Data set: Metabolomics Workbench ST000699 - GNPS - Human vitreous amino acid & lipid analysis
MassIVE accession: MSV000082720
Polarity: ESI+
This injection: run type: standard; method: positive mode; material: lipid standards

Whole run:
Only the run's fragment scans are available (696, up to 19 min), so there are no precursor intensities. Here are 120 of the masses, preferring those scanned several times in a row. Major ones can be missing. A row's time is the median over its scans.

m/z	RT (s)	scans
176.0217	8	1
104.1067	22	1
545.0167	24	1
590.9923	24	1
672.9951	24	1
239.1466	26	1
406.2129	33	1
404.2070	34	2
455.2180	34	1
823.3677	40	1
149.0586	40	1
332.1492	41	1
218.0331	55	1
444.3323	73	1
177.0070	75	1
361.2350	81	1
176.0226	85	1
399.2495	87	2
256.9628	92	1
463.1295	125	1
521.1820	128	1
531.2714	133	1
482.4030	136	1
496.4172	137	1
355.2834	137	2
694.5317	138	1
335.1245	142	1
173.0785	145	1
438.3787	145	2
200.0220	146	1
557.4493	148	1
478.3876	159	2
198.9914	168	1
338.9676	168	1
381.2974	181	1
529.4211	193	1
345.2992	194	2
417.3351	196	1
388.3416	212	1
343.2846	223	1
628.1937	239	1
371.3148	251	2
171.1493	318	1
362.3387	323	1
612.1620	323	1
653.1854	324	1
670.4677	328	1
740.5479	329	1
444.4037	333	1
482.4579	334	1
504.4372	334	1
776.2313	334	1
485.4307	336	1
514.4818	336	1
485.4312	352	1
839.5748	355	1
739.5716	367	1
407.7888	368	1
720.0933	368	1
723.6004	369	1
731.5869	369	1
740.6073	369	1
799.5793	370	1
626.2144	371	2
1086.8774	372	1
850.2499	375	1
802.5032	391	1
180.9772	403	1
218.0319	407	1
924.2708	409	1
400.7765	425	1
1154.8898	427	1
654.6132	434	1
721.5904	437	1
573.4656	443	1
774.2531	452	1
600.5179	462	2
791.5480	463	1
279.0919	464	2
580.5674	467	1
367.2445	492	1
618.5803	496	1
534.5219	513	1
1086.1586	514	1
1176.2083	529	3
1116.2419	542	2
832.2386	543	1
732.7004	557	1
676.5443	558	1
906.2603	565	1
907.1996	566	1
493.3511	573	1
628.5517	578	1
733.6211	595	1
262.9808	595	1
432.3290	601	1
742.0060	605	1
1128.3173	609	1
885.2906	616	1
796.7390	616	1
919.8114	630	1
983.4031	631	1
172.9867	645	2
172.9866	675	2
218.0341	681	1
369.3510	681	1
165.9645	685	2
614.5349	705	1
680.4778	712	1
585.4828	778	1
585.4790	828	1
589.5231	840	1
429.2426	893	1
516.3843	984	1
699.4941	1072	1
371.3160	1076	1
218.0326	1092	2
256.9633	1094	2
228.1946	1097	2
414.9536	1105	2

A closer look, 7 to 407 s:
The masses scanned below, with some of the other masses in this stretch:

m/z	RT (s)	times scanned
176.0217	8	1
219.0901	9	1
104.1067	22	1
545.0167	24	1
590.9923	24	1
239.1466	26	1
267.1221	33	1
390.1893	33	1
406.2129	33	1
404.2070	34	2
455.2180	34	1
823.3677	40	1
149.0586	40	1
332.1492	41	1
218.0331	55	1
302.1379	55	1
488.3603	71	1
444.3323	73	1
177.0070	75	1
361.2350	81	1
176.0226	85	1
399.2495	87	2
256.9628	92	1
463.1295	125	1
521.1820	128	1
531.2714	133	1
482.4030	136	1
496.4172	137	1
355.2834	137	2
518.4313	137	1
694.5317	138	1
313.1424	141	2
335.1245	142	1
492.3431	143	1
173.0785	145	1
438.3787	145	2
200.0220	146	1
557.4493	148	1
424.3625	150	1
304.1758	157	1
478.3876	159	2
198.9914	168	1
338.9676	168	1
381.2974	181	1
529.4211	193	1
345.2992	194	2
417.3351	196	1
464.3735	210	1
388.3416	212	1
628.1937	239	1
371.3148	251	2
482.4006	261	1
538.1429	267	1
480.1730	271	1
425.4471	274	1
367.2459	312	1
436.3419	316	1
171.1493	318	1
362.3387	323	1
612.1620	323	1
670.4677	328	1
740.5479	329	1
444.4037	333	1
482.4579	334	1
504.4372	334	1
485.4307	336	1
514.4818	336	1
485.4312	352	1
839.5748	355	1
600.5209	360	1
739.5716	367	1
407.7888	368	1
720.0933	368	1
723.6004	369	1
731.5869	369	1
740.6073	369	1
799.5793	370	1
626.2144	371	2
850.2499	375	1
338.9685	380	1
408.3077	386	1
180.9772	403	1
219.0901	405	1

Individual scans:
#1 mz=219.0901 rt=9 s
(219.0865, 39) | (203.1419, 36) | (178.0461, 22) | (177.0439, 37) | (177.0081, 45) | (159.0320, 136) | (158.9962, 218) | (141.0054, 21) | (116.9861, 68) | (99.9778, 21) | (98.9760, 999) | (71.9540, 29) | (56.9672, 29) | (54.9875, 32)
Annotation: Reads as metal adduct ion.

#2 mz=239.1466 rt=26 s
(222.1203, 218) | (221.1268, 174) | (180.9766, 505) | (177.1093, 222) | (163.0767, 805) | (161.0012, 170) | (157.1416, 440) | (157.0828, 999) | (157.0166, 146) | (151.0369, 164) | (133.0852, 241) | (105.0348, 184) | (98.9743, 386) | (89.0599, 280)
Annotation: Neutral losses: NH3 to 222.1203.

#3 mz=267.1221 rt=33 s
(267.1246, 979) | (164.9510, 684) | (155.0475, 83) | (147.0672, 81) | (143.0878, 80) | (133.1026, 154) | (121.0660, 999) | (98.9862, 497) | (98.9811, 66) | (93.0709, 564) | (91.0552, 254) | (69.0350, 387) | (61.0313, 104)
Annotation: Best ion formula, uncertain: C12H20NaO5+. This spectrum alone may not be enough to confirm it.

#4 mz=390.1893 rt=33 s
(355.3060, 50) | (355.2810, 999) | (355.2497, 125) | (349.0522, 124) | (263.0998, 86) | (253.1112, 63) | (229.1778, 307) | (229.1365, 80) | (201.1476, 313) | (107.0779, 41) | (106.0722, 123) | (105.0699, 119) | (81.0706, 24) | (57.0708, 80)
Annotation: Low-mass fragments fit 105.0699 C8H9+, 57.0708 C4H9+.

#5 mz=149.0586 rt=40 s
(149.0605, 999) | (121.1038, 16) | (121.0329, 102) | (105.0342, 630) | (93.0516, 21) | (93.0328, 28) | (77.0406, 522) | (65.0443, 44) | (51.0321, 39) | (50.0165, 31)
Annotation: Best ion formula, uncertain: C9H9O2+. May be an in-source fragment.
Annotated peaks: m/z 93.0328 C6H5O+ (C3H4O lost) | m/z 105.0342 C7H5O+ (C2H4O lost) | m/z 149.0605 C9H9O2+ precursor

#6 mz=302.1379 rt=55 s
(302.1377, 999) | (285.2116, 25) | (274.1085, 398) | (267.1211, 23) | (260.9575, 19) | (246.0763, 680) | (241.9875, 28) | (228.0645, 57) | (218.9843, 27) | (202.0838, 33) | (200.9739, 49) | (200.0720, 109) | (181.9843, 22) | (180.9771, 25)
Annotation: Neutral losses: C2H4 to 274.1085, C4H8 to 246.0763. Ranked ion formulas (unconfirmed): C17H20NO4+ 0.76. If right, neutral C17H19NO4, [M+H]+. Assuming C17H20NO4+: fragment formulas: 274.1085 C15H16NO4+, 246.0763 C13H12NO4+, 228.0645 C13H10NO3+, 200.0720 C12H10NO2+.

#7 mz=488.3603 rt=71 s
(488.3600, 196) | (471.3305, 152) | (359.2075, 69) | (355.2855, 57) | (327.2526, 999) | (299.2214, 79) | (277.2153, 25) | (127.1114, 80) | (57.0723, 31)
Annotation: Ranked ion formulas (unconfirmed): C26H50NO7+ 0.31.

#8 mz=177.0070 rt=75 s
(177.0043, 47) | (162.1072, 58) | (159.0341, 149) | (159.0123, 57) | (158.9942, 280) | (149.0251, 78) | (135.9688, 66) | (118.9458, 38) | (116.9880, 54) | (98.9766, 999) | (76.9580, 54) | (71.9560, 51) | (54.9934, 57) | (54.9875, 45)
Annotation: Reads as metal adduct ion.

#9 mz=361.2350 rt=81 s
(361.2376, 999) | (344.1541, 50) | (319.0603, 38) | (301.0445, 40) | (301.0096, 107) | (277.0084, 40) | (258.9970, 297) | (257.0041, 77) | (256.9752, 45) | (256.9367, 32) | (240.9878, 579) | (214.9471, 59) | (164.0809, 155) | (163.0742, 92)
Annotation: Best ion formula, uncertain: C20H34NaO4+. This ion alone may not settle the call.

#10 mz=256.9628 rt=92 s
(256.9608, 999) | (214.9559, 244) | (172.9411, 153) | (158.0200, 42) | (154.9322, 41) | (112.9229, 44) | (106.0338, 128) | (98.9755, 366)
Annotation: Reads as inorganic or metal-containing ion.

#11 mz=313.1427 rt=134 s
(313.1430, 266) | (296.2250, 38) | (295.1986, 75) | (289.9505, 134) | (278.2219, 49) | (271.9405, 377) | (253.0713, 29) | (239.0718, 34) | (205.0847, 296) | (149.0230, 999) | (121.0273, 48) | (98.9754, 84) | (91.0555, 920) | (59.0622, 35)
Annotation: Likely Benzyl butyl phthalate, CCCCOC(=O)c1ccccc1C(=O)OCc1ccccc1 or a close isomer (C19H20O4, [M+H]+). This scan alone may not settle the call.
Annotated peaks: m/z 91.0555 C7H7+ | m/z 121.0273 C7H5O2+ | m/z 149.0230 C8H5O3+ | m/z 205.0847 C12H13O3+ | m/z 313.1430 C19H21O4+ precursor

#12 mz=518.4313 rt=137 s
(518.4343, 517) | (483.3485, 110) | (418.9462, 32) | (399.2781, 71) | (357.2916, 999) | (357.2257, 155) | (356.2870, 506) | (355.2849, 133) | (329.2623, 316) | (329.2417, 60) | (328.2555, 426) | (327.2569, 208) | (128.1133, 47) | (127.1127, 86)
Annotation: Best ion formula, uncertain: C29H58NO6+. What was isolated is the M+2 isotope of that ion.

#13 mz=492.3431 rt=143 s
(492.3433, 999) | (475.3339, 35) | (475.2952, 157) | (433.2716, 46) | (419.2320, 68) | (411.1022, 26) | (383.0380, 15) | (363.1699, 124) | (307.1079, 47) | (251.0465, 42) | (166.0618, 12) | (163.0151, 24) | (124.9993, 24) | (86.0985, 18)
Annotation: Neutral losses: C3H9N to 433.2716.

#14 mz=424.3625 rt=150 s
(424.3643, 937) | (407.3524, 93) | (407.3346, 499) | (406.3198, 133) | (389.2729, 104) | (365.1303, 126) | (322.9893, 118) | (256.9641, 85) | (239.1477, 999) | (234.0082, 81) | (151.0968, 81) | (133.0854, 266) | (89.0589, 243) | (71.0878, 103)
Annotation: Best ion formula, uncertain: C22H50NO6+. This spectrum alone may not be enough to confirm it.
Chance of each structure for C22H46O6 [M+NH4]+: Laureth-5, CCCCCCCCCCCCOCCOCCOCCOCCOCCO (0.13) | CCCCCCCCCCC(C)OCCOCCOCCOCCOCCO (0.11) | CCCCCCCCCC(CC)OCCOCCOCCOCCOCCO (0.05) | not listed (0.71)
Annotated peaks: m/z 151.0968 C6H15O4+ | m/z 239.1477 C10H23O6+ | m/z 407.3346 C22H47O6+ (NH3 lost) | m/z 424.3643 C22H50NO6+ precursor

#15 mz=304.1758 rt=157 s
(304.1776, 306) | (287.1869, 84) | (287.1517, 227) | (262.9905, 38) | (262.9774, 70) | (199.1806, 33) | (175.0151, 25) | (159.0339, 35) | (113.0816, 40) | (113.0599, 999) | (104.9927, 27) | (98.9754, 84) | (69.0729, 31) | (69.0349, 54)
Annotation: No annotation.

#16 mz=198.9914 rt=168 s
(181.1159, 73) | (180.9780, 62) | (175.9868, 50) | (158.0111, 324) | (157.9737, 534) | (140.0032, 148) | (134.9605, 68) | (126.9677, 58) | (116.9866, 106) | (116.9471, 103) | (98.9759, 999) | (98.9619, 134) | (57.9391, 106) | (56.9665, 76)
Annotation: Reads as inorganic or metal-containing ion.

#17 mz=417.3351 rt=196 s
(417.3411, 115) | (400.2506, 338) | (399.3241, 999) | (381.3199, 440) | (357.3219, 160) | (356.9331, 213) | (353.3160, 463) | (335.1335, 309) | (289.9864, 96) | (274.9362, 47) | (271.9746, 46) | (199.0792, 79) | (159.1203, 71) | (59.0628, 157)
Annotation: Best ion formula, uncertain: C27H45O3+.

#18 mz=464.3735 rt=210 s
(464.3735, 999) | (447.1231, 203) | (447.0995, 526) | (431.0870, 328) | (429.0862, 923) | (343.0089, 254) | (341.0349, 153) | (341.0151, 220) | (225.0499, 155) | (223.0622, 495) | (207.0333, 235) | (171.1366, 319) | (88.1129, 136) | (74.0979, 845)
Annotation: Reads as siloxane background ion.

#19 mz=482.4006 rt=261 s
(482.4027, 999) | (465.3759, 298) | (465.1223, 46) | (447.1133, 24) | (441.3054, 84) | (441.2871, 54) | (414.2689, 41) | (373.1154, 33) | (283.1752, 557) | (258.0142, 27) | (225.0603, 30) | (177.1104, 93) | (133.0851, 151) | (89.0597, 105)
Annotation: Neutral losses: NH3 to 465.3759. Low-mass fragments fit 89.0597 C4H9O2+.

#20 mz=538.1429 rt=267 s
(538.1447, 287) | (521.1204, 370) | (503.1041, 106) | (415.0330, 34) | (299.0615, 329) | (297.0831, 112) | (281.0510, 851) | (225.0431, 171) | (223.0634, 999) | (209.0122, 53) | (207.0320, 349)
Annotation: Neutral losses: NH3 to 521.1204, H2O + NH3 to 503.1041.

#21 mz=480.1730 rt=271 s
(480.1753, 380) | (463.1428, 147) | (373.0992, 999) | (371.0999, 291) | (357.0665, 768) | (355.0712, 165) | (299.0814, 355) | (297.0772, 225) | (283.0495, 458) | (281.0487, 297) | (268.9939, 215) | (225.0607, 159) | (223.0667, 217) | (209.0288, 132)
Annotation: No annotation.

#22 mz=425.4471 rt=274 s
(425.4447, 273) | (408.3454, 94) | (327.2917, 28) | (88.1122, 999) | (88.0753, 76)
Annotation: Low-mass fragments fit 88.1122 C5H14N+, 88.0753 C4H10NO+. Ranked ion formulas (unconfirmed): C27H57N2O+ 0.28.

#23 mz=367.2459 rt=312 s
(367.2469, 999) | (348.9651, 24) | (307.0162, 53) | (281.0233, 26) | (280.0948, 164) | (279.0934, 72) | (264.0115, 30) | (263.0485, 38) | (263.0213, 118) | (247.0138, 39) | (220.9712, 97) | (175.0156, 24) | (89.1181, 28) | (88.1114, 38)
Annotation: Low-mass fragments fit 88.1114 C5H14N+.

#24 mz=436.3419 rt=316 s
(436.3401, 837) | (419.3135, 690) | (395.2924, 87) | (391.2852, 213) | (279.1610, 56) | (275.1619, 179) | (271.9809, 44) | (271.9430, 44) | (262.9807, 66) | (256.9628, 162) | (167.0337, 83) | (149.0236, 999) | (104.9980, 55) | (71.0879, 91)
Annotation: Best ion formula, uncertain: C26H46NO4+. This ion alone may not settle the call.
Annotated peaks: m/z 149.0236 C8H5O3+ | m/z 167.0337 C8H7O4+ | m/z 279.1610 C16H23O4+ | m/z 391.2852 C24H39O4+ (C2H7N lost) | m/z 419.3135 C26H43O4+ (NH3 lost) | m/z 436.3401 C26H46NO4+ precursor

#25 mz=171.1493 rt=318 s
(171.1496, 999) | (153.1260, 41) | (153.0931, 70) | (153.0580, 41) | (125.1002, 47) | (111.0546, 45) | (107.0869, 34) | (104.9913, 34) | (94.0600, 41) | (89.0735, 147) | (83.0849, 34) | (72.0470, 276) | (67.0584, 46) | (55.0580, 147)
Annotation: Likely formula C9H18N2O ([M+H]+, ion C9H19N2O+).

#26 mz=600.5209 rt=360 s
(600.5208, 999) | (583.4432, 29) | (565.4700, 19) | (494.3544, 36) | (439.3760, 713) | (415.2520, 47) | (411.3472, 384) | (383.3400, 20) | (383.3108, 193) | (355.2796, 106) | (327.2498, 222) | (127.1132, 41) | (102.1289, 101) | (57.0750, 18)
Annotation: Best ion formula, uncertain: C35H70NO6+. This scan alone may not settle the call.
Annotated peaks: m/z 411.3472 C25H47O4+ | m/z 439.3760 C27H51O4+ | m/z 600.5208 C35H70NO6+ precursor

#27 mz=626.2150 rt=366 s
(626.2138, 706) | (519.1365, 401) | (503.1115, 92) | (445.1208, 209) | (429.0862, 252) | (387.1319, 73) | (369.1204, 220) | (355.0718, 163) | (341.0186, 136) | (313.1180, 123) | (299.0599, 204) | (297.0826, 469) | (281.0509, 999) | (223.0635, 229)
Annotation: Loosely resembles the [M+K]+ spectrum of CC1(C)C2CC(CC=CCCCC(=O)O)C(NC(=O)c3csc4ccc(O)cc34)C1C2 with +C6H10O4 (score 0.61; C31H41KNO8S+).

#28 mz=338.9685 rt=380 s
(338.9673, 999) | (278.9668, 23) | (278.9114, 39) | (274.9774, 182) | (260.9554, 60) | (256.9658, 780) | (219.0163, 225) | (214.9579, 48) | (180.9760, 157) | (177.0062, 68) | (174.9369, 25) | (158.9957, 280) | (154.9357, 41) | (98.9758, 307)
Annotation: Reads as inorganic or metal-containing ion.

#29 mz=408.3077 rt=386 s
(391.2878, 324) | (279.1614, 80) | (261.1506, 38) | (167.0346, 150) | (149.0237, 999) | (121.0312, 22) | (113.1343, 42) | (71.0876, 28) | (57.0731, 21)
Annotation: Likely formula C24H38O4 ([M+NH4]+, ion C24H42NO4+). Class: Benzene and substituted derivatives.
Annotated peaks: m/z 149.0237 C8H5O3+ | m/z 167.0346 C8H7O4+ | m/z 279.1614 C16H23O4+

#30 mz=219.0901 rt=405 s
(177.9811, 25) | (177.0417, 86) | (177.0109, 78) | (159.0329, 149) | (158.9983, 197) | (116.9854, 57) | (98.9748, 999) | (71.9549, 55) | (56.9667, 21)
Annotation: Reads as metal adduct ion.

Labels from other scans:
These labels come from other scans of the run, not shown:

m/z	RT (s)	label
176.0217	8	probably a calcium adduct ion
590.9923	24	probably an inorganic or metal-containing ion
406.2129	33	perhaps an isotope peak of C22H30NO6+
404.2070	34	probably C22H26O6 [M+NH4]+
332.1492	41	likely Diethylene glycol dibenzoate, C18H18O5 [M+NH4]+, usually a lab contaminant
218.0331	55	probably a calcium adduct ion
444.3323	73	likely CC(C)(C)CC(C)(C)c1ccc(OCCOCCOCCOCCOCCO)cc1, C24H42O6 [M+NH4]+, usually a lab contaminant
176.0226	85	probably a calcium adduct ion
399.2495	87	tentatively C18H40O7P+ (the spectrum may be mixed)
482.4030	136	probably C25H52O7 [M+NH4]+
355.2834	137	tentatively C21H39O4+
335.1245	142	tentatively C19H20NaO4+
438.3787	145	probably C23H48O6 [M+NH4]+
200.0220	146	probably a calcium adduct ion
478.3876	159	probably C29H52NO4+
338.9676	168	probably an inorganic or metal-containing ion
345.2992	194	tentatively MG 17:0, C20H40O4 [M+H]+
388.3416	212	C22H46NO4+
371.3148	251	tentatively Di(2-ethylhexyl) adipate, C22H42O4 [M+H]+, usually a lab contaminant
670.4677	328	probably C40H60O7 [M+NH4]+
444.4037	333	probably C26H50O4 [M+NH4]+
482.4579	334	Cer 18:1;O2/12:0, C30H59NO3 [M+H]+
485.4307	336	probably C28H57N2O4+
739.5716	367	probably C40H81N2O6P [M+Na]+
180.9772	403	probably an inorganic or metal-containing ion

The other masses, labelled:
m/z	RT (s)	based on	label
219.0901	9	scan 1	probably a metal adduct ion
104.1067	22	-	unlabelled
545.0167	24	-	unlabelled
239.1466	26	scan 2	unlabelled
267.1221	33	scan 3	tentatively C12H20NaO5+
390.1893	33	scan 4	unlabelled
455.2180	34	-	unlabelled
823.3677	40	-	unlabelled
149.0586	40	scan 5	tentatively C9H9O2+
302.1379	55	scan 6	unlabelled
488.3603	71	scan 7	unlabelled
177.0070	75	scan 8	probably a metal adduct ion
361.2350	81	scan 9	tentatively C20H34NaO4+
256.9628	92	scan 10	probably an inorganic or metal-containing ion
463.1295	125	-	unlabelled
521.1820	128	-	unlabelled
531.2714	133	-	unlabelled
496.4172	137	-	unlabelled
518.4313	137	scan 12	perhaps an isotope peak of C29H58NO6+
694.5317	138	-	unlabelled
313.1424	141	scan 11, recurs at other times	likely Benzyl butyl phthalate or an isomer, C19H20O4 [M+H]+, usually a lab contaminant (perhaps background, or a peak's tail)
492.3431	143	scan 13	unlabelled
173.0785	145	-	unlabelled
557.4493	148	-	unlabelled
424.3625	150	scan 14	tentatively C22H50NO6+
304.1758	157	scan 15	unlabelled
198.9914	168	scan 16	probably an inorganic or metal-containing ion
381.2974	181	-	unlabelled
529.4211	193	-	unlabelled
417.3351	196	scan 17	tentatively C27H45O3+
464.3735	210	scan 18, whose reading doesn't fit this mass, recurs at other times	unlabelled (perhaps background, or a peak's tail)
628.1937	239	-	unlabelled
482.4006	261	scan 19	unlabelled
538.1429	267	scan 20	unlabelled
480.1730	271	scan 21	unlabelled
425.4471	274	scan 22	unlabelled
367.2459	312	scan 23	unlabelled
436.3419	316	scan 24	tentatively C26H46NO4+
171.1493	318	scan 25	probably C9H18N2O [M+H]+
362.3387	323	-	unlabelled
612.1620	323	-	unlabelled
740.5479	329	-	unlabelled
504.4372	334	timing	probably [M+Na]+ of the molecule that gives 482.4579 (Cer 18:1;O2/12:0)
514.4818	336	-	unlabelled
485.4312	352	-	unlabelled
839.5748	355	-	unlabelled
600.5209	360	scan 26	tentatively C35H70NO6+
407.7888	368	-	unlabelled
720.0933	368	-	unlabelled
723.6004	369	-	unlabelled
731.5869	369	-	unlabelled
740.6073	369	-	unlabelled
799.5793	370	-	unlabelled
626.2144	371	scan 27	unlabelled
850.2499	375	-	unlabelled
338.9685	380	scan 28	probably an inorganic or metal-containing ion
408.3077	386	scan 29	probably C24H38O4 [M+NH4]+
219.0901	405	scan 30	probably a metal adduct ion

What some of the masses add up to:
- At 334 s, 2 masses probably come from one molecule, Cer 18:1;O2/12:0 (C30H59NO3): 482.4579 [M+H]+ and 504.4372 [M+Na]+.